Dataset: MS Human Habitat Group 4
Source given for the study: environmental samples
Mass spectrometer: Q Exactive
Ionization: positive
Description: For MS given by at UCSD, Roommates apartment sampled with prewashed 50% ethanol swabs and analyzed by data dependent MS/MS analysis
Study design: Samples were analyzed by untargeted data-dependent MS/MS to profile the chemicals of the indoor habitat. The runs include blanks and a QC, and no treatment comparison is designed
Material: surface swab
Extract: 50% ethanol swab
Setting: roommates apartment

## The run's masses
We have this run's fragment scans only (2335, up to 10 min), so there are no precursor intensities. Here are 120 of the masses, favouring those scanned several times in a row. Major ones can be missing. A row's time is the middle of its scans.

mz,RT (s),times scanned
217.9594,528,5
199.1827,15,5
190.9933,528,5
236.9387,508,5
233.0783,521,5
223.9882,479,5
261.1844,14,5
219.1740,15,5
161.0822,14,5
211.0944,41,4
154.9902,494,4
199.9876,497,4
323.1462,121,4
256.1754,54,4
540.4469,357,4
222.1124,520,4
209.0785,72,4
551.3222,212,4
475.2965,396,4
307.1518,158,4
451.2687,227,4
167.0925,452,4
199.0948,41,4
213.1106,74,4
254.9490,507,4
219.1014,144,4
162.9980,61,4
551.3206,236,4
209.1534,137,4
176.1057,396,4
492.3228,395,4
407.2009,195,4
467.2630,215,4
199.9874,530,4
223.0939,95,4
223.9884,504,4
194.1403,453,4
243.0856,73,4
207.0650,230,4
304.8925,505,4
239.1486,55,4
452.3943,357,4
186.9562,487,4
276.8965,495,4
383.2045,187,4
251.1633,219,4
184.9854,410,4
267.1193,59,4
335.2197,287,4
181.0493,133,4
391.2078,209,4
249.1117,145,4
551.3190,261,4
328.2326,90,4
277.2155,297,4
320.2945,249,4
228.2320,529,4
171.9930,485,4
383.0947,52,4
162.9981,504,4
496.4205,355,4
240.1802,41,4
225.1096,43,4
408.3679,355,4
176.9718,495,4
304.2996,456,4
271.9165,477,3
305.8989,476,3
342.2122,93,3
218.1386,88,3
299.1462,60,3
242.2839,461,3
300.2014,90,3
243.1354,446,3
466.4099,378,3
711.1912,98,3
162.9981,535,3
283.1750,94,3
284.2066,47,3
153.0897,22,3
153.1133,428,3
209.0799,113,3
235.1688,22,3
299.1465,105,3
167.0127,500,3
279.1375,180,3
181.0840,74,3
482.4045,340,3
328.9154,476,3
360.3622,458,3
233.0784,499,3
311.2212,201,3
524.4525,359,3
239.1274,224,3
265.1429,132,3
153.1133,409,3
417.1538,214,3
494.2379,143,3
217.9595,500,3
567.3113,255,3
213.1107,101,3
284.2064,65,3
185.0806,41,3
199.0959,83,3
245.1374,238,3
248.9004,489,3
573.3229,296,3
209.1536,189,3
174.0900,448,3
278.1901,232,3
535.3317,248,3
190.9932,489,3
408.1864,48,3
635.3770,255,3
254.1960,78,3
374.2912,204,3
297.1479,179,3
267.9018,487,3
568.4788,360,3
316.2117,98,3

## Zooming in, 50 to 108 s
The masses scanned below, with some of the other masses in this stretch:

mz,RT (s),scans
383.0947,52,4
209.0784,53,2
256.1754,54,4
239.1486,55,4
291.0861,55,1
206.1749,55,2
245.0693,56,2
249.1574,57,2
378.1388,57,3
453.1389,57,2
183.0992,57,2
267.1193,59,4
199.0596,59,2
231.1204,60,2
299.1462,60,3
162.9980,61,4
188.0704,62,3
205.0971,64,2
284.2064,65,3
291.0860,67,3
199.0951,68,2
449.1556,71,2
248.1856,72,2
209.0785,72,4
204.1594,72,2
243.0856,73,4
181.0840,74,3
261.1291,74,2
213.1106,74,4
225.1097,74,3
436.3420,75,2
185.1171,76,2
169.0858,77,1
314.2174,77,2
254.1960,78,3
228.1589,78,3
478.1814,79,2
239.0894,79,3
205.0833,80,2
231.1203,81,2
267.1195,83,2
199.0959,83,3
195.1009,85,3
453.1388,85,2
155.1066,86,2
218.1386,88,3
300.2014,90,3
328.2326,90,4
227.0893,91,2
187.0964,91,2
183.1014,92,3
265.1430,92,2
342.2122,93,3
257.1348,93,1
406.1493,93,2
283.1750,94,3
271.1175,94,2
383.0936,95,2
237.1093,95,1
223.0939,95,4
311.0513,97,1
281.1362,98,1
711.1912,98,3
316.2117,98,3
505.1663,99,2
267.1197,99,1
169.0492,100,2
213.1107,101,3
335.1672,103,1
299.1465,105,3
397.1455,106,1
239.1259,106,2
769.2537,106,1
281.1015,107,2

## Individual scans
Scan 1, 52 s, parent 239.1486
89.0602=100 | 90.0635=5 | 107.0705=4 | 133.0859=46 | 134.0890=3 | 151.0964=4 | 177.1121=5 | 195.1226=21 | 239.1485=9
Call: The ion is C10H23O6+. May be an in-source fragment. (p = 1.00).
Assigned peaks: 239.1485 = C10H23O6+ precursor | 195.1226 = C8H19O5+ (loss of C2H4O) | 177.1121 = C8H17O4+ (loss of C2H6O2) | 133.0859 = C6H13O3+ | 89.0602 = C4H9O2+

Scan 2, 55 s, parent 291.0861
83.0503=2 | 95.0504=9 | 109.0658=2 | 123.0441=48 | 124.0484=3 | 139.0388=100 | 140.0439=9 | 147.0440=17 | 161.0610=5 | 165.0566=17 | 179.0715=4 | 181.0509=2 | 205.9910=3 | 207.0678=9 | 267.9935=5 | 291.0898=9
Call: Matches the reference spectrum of epicatechin. Formula C15H14O6, ion [M+H]+, structure Oc1cc(O)c2c(c1)OC(c1ccc(O)c(O)c1)C(O)C2. The isomer 3`,4,4`,5,7-Pentahydroxyflavan (Oc1cc(O)c2c(c1)OC(c1ccc(O)c(O)c1)CC2O) fits about as well. Belongs to Phenylpropanoids and polyketides > Flavonoids.
Assigned peaks: 147.0440 = C9H7O2+ | 139.0388 = C7H7O3+ | 123.0441 = C7H7O2+

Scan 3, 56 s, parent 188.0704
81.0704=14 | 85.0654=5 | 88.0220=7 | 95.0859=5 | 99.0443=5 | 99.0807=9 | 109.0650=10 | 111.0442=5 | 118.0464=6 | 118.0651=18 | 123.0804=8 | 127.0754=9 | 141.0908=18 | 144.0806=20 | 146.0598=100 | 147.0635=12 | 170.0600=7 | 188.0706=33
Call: The ion is C11H10NO2+. (p = 1.00).
Assigned peaks: 188.0706 = C11H10NO2+ precursor | 170.0600 = C11H8NO+ (loss of H2O) | 146.0598 = C9H8NO+ (loss of C2H2O) | 144.0806 = C10H10N+ (loss of CO2) | 118.0651 = C8H8N+ (loss of C3H2O2) | 111.0442 = C6H7O2+ (loss of C5H3N) | 99.0443 = C5H7O2+ (loss of C6H3N)

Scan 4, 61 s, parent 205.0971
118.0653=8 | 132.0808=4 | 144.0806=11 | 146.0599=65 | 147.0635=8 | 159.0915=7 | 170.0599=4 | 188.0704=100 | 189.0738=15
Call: Neutral formula C11H12N2O2 ([M+H]+); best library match Tryptophan, SMILES C(=O)(O)C(N)Cc1c[nH]c2ccccc12. Could also be O=C(O)CNCc1c[nH]c2ccccc12.
Assigned peaks: 188.0704 = C11H10NO2+ (loss of NH3) | 170.0599 = C11H8NO+ (loss of H2O + NH3) | 159.0915 = C10H11N2+ (loss of CH2O2) | 146.0599 = C9H8NO+ (loss of C2H5NO) | 144.0806 = C10H10N+ (loss of CH3NO2) | 132.0808 = C9H10N+ (loss of C2H3NO2) | 118.0653 = C8H8N+ (loss of C3H5NO2)

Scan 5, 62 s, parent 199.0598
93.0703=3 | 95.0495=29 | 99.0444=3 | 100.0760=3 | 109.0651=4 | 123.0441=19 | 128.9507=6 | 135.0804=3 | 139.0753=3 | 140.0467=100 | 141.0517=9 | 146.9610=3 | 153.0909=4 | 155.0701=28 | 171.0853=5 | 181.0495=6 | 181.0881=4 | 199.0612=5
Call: Level 3: C9H10O5 | [M+H]+ | Syringic acid or isomer | COc1cc(C(=O)O)cc(OC)c1O.
Assigned peaks: 199.0612 = C9H11O5+ precursor | 181.0495 = C9H9O4+ (loss of H2O) | 155.0701 = C8H11O3+ (loss of CO2) | 140.0467 = C7H8O3+• | 123.0441 = C7H7O2+ (loss of C2H4O3) | 95.0495 = C6H7O+

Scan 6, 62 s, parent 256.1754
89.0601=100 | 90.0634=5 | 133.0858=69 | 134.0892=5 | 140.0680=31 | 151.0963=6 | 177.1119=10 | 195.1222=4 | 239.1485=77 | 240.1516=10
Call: [M+NH4]+ of C10H22O6, probably pentaethylene glycol, OCCOCCOCCOCCOCCO. (p = 0.90). Likely class: Organooxygen compounds.
Assigned peaks: 239.1485 = C10H23O6+ (loss of NH3) | 195.1222 = C8H19O5+ (piece *OCCOCCOCCOCCO) | 177.1119 = C8H17O4+ (piece *CCOCCOCCOCCO) | 151.0963 = C6H15O4+ (piece *OCCOCCOCCO) | 133.0858 = C6H13O3+ (piece *CCOCCOCCO) | 89.0601 = C4H9O2+ (piece *CCOCCO)
Possible structures for C10H22O6 [M+NH4]+ (probability): pentaethylene glycol, OCCOCCOCCOCCOCCO (90%) | other (10%)

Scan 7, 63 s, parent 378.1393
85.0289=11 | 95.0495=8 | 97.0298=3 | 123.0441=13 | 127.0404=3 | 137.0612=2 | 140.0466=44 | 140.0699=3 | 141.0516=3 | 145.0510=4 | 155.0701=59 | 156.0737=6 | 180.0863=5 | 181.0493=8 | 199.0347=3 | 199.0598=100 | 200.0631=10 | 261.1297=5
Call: Glucosyringic acid, COc1cc(C(=O)O)cc(OC)c1OC1OC(CO)C(O)C(O)C1O or a close isomer (C15H20O10, [M+NH4]+). (p = 0.94). Likely class: Tannins.
Assigned peaks: 199.0598 = C9H11O5+ | 181.0493 = C9H9O4+ | 180.0863 = C6H14NO5+ | 155.0701 = C8H11O3+ | 140.0466 = C7H8O3+• | 123.0441 = C7H7O2+ | 95.0495 = C6H7O+ | 85.0289 = C4H5O2+
Possible structures for C15H20O10 [M+NH4]+ (probability): Glucosyringic acid, COc1cc(C(=O)O)cc(OC)c1OC1OC(CO)C(O)C(O)C1O (40%) | Benzoic acid + 1O, 2MeO, O-Hex, COc1cc(C(=O)OC2OC(CO)C(O)C(O)C2O)cc(OC)c1O (12%) | other (48%)

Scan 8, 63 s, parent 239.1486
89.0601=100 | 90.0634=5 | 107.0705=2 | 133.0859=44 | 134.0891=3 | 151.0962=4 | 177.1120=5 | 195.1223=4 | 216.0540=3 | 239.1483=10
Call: Elutes with scan 6, and together they fit one molecule, C10H22O6, as [M+NH4]+ there and [M+H]+ here. So this ion is probably C10H23O6+.
Assigned peaks: 239.1483 = C10H23O6+ precursor | 195.1223 = C8H19O5+ (loss of C2H4O) | 177.1120 = C8H17O4+ (loss of C2H6O2) | 151.0962 = C6H15O4+ (loss of C4H8O2) | 133.0859 = C6H13O3+ | 89.0601 = C4H9O2+

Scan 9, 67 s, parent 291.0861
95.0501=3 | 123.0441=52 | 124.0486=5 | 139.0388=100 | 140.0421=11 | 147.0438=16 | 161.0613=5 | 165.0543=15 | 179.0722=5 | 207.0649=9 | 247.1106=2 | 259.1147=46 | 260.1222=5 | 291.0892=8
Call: C15H14O6, seen as [M+H]+. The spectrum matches epicatechin, Oc1cc(O)c2c(c1)OC(c1ccc(O)c(O)c1)C(O)C2 (MSI level 2). Ambiguous: 3`,4,4`,5,7-Pentahydroxyflavan (Oc1cc(O)c2c(c1)OC(c1ccc(O)c(O)c1)CC2O) fits too. (Phenylpropanoids and polyketides > Flavonoids).
Assigned peaks: 291.0892 = C15H15O6+ precursor | 207.0649 = C11H11O4+ (loss of C4H4O2) | 165.0543 = C9H9O3+ | 147.0438 = C9H7O2+ | 139.0388 = C7H7O3+ | 123.0441 = C7H7O2+

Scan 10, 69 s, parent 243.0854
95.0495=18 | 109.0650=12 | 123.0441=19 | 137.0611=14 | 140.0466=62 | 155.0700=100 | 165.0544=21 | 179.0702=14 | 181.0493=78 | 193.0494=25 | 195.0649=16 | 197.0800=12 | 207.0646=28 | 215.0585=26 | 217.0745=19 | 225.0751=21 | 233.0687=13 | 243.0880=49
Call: C11H15O6+; most likely C11H14O6 as [M+H]+. No structure assigned. (p = 0.97). Likely class: Organooxygen compounds.
Assigned peaks: 243.0880 = C11H15O6+ precursor | 225.0751 = C11H13O5+ (loss of H2O) | 207.0646 = C11H11O4+ (loss of 2 H2O) | 197.0800 = C10H13O4+ (loss of CH2O2) | 195.0649 = C10H11O4+ (loss of CH4O2) | 193.0494 = C10H9O4+ | 181.0493 = C9H9O4+ (loss of C2H6O2) | 179.0702 = C10H11O3+ (loss of CH2O2 + H2O) | 165.0544 = C9H9O3+ (loss of C2H6O3) | 155.0700 = C8H11O3+ (loss of C3H4O3) | 140.0466 = C7H8O3+• | 123.0441 = C7H7O2+ | 109.0650 = C7H9O+ | 95.0495 = C6H7O+
Possible structures for C11H14O6 [M+H]+ (probability): 2,3-dihydroxy-1-(4-hydroxy-3,5-dimethoxyphenyl)propan-1-one, COc1cc(C(=O)C(O)CO)cc(OC)c1O (48%) | methyl 2-hydroxy-2-(4-hydroxy-3,5-dimethoxyphenyl)acetate, COC(=O)C(O)c1cc(OC)c(O)c(OC)c1 (4%) | other (48%)

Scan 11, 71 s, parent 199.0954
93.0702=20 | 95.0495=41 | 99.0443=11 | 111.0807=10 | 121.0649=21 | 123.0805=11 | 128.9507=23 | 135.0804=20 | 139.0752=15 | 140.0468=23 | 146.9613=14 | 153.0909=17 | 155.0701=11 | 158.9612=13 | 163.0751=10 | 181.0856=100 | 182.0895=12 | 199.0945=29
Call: C10H15O4+; most likely C10H14O4 as [M+H]+. No structure assigned. (p = 0.93).
Assigned peaks: 199.0945 = C10H15O4+ precursor | 181.0856 = C10H13O3+ (loss of H2O) | 163.0751 = C10H11O2+ (loss of 2 H2O) | 155.0701 = C8H11O3+ (loss of C2H4O) | 153.0909 = C9H13O2+ (loss of CH2O2) | 140.0468 = C7H8O3+• | 139.0752 = C8H11O2+ (loss of C2H4O2) | 135.0804 = C9H11O+ (loss of CH2O2 + H2O) | 121.0649 = C8H9O+ (loss of C2H6O3) | 111.0807 = C7H11O+ (loss of C3H4O3) | 99.0443 = C5H7O2+ | 95.0495 = C6H7O+ | 93.0702 = C7H9+

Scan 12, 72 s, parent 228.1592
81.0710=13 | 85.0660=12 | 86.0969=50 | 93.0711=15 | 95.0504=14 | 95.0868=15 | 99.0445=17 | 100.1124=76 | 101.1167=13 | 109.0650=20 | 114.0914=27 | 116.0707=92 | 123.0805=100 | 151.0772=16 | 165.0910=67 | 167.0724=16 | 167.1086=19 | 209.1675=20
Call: The ion is C12H22NO3+. (p = 0.99).
Assigned peaks: 165.0910 = C10H13O2+ | 116.0707 = C5H10NO2+ | 114.0914 = C6H12NO+ | 109.0650 = C7H9O+ | 100.1124 = C6H14N+ | 99.0445 = C5H7O2+ | 86.0969 = C5H12N+

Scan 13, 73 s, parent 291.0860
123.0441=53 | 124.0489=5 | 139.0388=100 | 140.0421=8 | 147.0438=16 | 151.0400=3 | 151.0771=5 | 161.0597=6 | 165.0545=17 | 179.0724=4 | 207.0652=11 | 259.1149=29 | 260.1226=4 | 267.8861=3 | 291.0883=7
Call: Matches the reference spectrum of epicatechin. Formula C15H14O6, ion [M+H]+, structure Oc1cc(O)c2c(c1)OC(c1ccc(O)c(O)c1)C(O)C2. Ambiguous: 3`,4,4`,5,7-Pentahydroxyflavan (Oc1cc(O)c2c(c1)OC(c1ccc(O)c(O)c1)CC2O) fits too. Belongs to Phenylpropanoids and polyketides / Flavonoids.
Assigned peaks: 291.0883 = C15H15O6+ precursor | 207.0652 = C11H11O4+ (loss of C4H4O2) | 165.0545 = C9H9O3+ | 161.0597 = C10H9O2+ | 147.0438 = C9H7O2+ | 139.0388 = C7H7O3+ | 123.0441 = C7H7O2+

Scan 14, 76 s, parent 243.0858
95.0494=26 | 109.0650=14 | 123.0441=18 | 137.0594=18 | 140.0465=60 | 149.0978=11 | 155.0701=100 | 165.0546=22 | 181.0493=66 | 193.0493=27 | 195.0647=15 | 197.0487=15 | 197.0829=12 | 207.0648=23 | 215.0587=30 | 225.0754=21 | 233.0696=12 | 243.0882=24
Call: C11H15O6+; most likely C11H14O6 as [M+H]+. No structure assigned. (p = 0.96). Likely class: Organooxygen compounds.
Assigned peaks: 243.0882 = C11H15O6+ precursor | 225.0754 = C11H13O5+ (loss of H2O) | 207.0648 = C11H11O4+ (loss of 2 H2O) | 195.0647 = C10H11O4+ (loss of CH4O2) | 193.0493 = C10H9O4+ | 181.0493 = C9H9O4+ (loss of C2H6O2) | 165.0546 = C9H9O3+ (loss of C2H6O3) | 155.0701 = C8H11O3+ (loss of C3H4O3) | 140.0465 = C7H8O3+• | 137.0594 = C8H9O2+ | 123.0441 = C7H7O2+ | 109.0650 = C7H9O+ | 95.0494 = C6H7O+
Possible structures for C11H14O6 [M+H]+ (probability): 2,3-dihydroxy-1-(4-hydroxy-3,5-dimethoxyphenyl)propan-1-one, COc1cc(C(=O)C(O)CO)cc(OC)c1O (48%) | methyl 2-hydroxy-2-(4-hydroxy-3,5-dimethoxyphenyl)acetate, COC(=O)C(O)c1cc(OC)c(O)c(OC)c1 (4%) | other (48%)

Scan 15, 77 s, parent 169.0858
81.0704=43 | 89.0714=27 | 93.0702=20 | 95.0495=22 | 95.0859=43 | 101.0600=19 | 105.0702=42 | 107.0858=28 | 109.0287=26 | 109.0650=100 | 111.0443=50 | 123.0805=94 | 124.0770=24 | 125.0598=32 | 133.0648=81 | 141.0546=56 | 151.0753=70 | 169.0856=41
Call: The ion is C9H13O3+. (p = 1.00).
Assigned peaks: 169.0856 = C9H13O3+ precursor | 151.0753 = C9H11O2+ (loss of H2O) | 141.0546 = C7H9O3+ (loss of C2H4) | 133.0648 = C9H9O+ (loss of 2 H2O) | 125.0598 = C7H9O2+ (loss of C2H4O) | 111.0443 = C6H7O2+ (loss of C3H6O) | 109.0650 = C7H9O+ (loss of C2H4O2) | 109.0287 = C6H5O2+ (loss of C3H8O) | 107.0858 = C8H11+ (loss of CH2O3) | 105.0702 = C8H9+ (loss of CH2O2 + H2O) | 101.0600 = C5H9O2+ (loss of C4H4O) | 95.0859 = C7H11+ (loss of C2H2O3) | 95.0495 = C6H7O+ (loss of C3H6O2) | 93.0702 = C7H9+ (loss of C2H4O3) | 81.0704 = C6H9+ (loss of C3H4O3)

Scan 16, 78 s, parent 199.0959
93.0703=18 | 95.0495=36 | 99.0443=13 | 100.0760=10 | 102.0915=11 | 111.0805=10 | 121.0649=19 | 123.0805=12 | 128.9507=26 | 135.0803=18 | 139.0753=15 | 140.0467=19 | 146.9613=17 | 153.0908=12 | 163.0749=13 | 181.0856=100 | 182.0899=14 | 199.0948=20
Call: The ion is C10H15O4+. (p = 0.96).
Assigned peaks: 199.0948 = C10H15O4+ precursor | 181.0856 = C10H13O3+ (loss of H2O) | 163.0749 = C10H11O2+ (loss of 2 H2O) | 153.0908 = C9H13O2+ (loss of CH2O2) | 140.0467 = C7H8O3+• | 139.0753 = C8H11O2+ (loss of C2H4O2) | 135.0803 = C9H11O+ (loss of CH2O2 + H2O) | 121.0649 = C8H9O+ (loss of C2H6O3) | 111.0805 = C7H11O+ (loss of C3H4O3) | 99.0443 = C5H7O2+ | 95.0495 = C6H7O+ | 93.0703 = C7H9+

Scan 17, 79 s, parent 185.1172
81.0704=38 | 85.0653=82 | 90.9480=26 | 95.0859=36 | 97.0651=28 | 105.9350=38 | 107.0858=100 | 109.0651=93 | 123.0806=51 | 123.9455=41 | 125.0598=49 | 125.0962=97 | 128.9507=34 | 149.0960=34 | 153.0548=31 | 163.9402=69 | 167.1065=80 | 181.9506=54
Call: The ion is C10H17O3+. (p = 0.99).
Assigned peaks: 167.1065 = C10H15O2+ (loss of H2O) | 149.0960 = C10H13O+ (loss of 2 H2O) | 125.0598 = C7H9O2+ (loss of C3H8O) | 109.0651 = C7H9O+ (loss of C3H8O2) | 107.0858 = C8H11+ (loss of C2H6O3) | 97.0651 = C6H9O+ (loss of C4H8O2) | 95.0859 = C7H11+ (loss of C3H6O3) | 85.0653 = C5H9O+ | 81.0704 = C6H9+

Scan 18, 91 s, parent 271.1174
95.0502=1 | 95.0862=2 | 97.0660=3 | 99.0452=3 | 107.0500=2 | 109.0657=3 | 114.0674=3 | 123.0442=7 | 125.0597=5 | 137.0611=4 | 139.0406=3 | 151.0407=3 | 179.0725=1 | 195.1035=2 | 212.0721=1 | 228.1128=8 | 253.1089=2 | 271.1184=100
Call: Ion formula probably C13H19O6+. This ion alone may not settle the call.

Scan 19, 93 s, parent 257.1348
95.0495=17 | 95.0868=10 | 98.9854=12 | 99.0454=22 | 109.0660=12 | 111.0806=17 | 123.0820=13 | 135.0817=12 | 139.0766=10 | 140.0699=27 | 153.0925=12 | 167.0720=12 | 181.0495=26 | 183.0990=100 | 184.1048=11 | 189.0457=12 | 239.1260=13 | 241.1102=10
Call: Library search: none. Formula: undetermined.

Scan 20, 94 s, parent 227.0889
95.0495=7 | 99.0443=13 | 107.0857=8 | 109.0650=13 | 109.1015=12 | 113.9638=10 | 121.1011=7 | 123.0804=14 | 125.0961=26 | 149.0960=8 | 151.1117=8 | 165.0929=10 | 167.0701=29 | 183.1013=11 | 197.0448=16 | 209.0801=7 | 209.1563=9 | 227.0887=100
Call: The ion is C9H16NaO5+. This ion alone may not settle the call.

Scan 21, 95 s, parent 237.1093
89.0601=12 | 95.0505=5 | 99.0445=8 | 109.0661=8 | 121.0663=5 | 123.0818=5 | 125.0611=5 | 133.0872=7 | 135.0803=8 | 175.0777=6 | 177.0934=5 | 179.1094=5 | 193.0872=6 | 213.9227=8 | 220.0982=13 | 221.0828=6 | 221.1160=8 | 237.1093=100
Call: Ion formula probably C11H18NaO4+. This scan alone may not settle the call.

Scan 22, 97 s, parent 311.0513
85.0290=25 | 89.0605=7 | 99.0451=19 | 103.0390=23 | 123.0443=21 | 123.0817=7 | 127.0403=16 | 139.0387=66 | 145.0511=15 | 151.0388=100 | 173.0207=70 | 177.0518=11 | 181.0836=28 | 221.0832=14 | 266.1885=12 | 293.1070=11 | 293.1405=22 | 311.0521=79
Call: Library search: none. Formula: undetermined. By mass alone: 145.0511 C7H5N4+, 139.0387 C7H7O3+, 123.0443 C7H7O2+, 103.0390 C4H7O3+, 85.0290 C4H5O2+.

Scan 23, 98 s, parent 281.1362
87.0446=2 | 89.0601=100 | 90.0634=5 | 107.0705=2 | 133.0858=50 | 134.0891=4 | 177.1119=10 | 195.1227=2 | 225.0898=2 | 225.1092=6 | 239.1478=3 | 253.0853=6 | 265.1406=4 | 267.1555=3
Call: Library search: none. Formula: undetermined. By mass alone: 133.0858 C6H13O3+, 89.0601 C4H9O2+.

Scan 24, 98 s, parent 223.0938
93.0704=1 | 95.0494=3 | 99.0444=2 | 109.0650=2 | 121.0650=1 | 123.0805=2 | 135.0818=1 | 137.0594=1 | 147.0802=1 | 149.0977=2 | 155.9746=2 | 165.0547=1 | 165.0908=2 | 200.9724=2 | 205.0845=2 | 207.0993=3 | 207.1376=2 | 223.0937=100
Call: C10H16NaO4+; most likely C10H16O4 as [M+Na]+. No structure assigned.

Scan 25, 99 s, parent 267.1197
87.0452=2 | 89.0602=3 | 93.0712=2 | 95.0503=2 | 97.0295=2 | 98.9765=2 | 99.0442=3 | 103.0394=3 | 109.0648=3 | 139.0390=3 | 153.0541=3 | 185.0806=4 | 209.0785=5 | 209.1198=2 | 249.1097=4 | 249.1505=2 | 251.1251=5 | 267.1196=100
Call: Ion formula probably C12H20NaO5+. This scan alone may not settle the call.

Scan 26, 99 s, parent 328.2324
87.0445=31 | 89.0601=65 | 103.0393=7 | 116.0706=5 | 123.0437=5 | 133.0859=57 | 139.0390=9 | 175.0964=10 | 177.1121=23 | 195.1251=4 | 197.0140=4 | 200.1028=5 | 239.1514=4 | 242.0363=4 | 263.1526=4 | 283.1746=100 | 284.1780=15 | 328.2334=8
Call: C14H34NO7+; most likely C14H30O7 as [M+NH4]+. No structure assigned. (p = 0.76). Likely class: Organooxygen compounds.
Assigned peaks: 328.2334 = C14H34NO7+ precursor | 283.1746 = C12H27O7+ (loss of C2H7N) | 177.1121 = C8H17O4+ | 175.0964 = C8H15O4+ | 139.0390 = C7H7O3+ | 133.0859 = C6H13O3+ | 123.0437 = C7H7O2+ | 103.0393 = C4H7O3+ | 89.0601 = C4H9O2+ | 87.0445 = C4H7O2+

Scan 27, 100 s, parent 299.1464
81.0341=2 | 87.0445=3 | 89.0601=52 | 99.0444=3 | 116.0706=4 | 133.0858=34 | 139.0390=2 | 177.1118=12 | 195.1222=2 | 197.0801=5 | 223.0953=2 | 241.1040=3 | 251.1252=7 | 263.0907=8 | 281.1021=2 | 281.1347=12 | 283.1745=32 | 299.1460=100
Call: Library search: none. Formula: undetermined. By mass alone: 133.0858 C6H13O3+, 116.0706 C5H10NO2+, 89.0601 C4H9O2+, 87.0445 C4H7O2+.

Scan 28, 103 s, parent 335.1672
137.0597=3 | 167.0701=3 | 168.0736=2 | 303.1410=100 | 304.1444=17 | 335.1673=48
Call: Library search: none. Ranked ion formulas (unconfirmed): C13H28NaO8+, score 0.20; C19H27O3S+, score 0.12. Neutral losses: CH4O to 303.1410.

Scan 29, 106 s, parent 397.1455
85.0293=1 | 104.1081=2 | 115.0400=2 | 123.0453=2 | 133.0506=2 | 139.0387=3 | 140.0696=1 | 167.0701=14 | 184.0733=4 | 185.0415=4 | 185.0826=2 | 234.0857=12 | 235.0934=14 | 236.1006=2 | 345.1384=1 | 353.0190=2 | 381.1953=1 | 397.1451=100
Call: C17H26NaO9+; most likely C17H26O9 as [M+Na]+. No structure assigned. (p = 0.77).
Assigned peaks: 397.1451 = C17H26NaO9+ precursor | 235.0934 = C11H16NaO4+ | 234.0857 = C11H15NaO4+• | 185.0415 = C6H10NaO5+ | 167.0701 = C9H11O3+ | 139.0387 = C7H7O3+ | 85.0293 = C4H5O2+
Possible structures for C17H26O9 [M+Na]+ (probability): Dihydrosyringin, COc1cc(CCCO)cc(OC)c1OC1OC(CO)C(O)C(O)C1O (25%) | other (75%)

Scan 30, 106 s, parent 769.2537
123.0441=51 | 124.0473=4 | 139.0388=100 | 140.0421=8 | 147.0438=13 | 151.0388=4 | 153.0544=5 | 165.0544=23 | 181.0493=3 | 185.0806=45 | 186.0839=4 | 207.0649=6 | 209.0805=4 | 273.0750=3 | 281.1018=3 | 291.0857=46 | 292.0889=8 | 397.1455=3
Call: Ion formula probably C35H45O19+. (p = 0.67).
Assigned peaks: 291.0857 = C15H15O6+ | 209.0805 = C11H13O4+ | 207.0649 = C11H11O4+ | 185.0806 = C9H13O4+ | 165.0544 = C9H9O3+ | 153.0544 = C8H9O3+ | 147.0438 = C9H7O2+ | 139.0388 = C7H7O3+ | 123.0441 = C7H7O2+

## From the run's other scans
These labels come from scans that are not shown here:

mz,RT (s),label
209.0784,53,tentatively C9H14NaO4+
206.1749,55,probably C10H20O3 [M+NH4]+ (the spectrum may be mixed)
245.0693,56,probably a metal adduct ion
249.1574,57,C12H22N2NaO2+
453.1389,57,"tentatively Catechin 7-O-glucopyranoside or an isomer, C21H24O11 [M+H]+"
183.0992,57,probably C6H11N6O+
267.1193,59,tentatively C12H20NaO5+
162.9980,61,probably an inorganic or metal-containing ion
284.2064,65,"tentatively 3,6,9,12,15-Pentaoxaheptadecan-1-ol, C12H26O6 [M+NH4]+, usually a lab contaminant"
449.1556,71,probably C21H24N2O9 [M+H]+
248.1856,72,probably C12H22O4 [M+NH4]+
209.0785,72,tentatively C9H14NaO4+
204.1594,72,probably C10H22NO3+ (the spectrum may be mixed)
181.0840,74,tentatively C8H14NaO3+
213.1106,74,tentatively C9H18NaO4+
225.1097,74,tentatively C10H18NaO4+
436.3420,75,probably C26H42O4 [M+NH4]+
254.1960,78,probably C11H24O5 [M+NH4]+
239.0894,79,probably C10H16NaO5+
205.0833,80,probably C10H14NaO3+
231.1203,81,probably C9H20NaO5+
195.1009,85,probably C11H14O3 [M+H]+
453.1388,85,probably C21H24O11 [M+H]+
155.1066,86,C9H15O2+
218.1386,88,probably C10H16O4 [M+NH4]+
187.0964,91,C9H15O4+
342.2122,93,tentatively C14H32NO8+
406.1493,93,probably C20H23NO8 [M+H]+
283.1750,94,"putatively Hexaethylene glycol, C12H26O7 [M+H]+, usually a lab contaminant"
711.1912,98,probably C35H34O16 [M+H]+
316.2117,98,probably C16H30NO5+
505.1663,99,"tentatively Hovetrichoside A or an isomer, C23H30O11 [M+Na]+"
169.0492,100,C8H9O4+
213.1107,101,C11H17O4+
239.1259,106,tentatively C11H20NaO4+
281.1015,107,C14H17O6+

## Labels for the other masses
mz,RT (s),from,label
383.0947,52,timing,probably [M+Na]+ of the molecule that gives 378.1388 (Glucosyringic acid or an isomer)
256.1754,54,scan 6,"likely pentaethylene glycol, C10H22O6 [M+NH4]+, usually a lab contaminant"
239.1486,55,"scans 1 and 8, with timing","probably [M+H]+ of the molecule that gives 256.1754 (likely pentaethylene glycol), usually a lab contaminant"
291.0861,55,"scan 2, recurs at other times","putatively epicatechin or an isomer, C15H14O6 [M+H]+ (perhaps background, or a peak's tail)"
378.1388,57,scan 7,"Glucosyringic acid or an isomer, C15H20O10 [M+NH4]+"
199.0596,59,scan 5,"tentatively Syringic acid or an isomer, C9H10O5 [M+H]+"
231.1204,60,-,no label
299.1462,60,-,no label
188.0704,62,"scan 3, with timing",probably [M+H-NH3]+ of the molecule that gives 205.0971 (putatively Tryptophan or an isomer)
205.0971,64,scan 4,"putatively Tryptophan or an isomer, C11H12N2O2 [M+H]+"
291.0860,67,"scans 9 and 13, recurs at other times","putatively epicatechin or an isomer, C15H14O6 [M+H]+ (perhaps background, or a peak's tail)"
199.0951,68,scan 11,probably C10H14O4 [M+H]+
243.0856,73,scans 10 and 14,probably C11H14O6 [M+H]+
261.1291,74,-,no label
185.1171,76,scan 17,C10H17O3+
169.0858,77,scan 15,C9H13O3+
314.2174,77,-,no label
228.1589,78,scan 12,C12H22NO3+
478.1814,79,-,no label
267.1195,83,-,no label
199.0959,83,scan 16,C10H15O4+
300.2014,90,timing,"probably [M+NH4]+ of the molecule that gives 283.1750 (putatively Hexaethylene glycol), usually a lab contaminant"
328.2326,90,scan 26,probably C14H30O7 [M+NH4]+
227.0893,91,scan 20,probably C9H16NaO5+
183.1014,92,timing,probably [M+H-H2O]+ of the molecule that gives 218.1386 (C10H16O4)
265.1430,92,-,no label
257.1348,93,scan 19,no label
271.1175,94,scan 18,tentatively C13H19O6+
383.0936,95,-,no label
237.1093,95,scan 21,tentatively C11H18NaO4+
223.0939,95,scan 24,probably C10H16O4 [M+Na]+
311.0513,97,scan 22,no label
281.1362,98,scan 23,no label
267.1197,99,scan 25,tentatively C12H20NaO5+
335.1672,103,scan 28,no label
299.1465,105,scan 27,no label
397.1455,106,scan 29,probably C17H26O9 [M+Na]+
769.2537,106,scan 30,tentatively C35H45O19+

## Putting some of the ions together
- At 54 s, 2 masses probably come from one molecule, likely pentaethylene glycol (C10H22O6), usually a lab contaminant: 256.1754 [M+NH4]+ and 239.1486 [M+H]+.
- At 57 s, 2 masses probably come from one molecule, Glucosyringic acid or an isomer (C15H20O10): 378.1388 [M+NH4]+ and 383.0947 [M+Na]+.
- At 64 s, 2 masses probably come from one molecule, putatively Tryptophan or an isomer (C11H12N2O2): 205.0971 [M+H]+ and 188.0704 [M+H-NH3]+.
- At 88 s, 2 masses probably come from one molecule, C10H16O4: 218.1386 [M+NH4]+ and 183.1014 [M+H-H2O]+.
- At 94 s, 2 masses probably come from one molecule, putatively Hexaethylene glycol (C12H26O7), usually a lab contaminant: 283.1750 [M+H]+ and 300.2014 [M+NH4]+.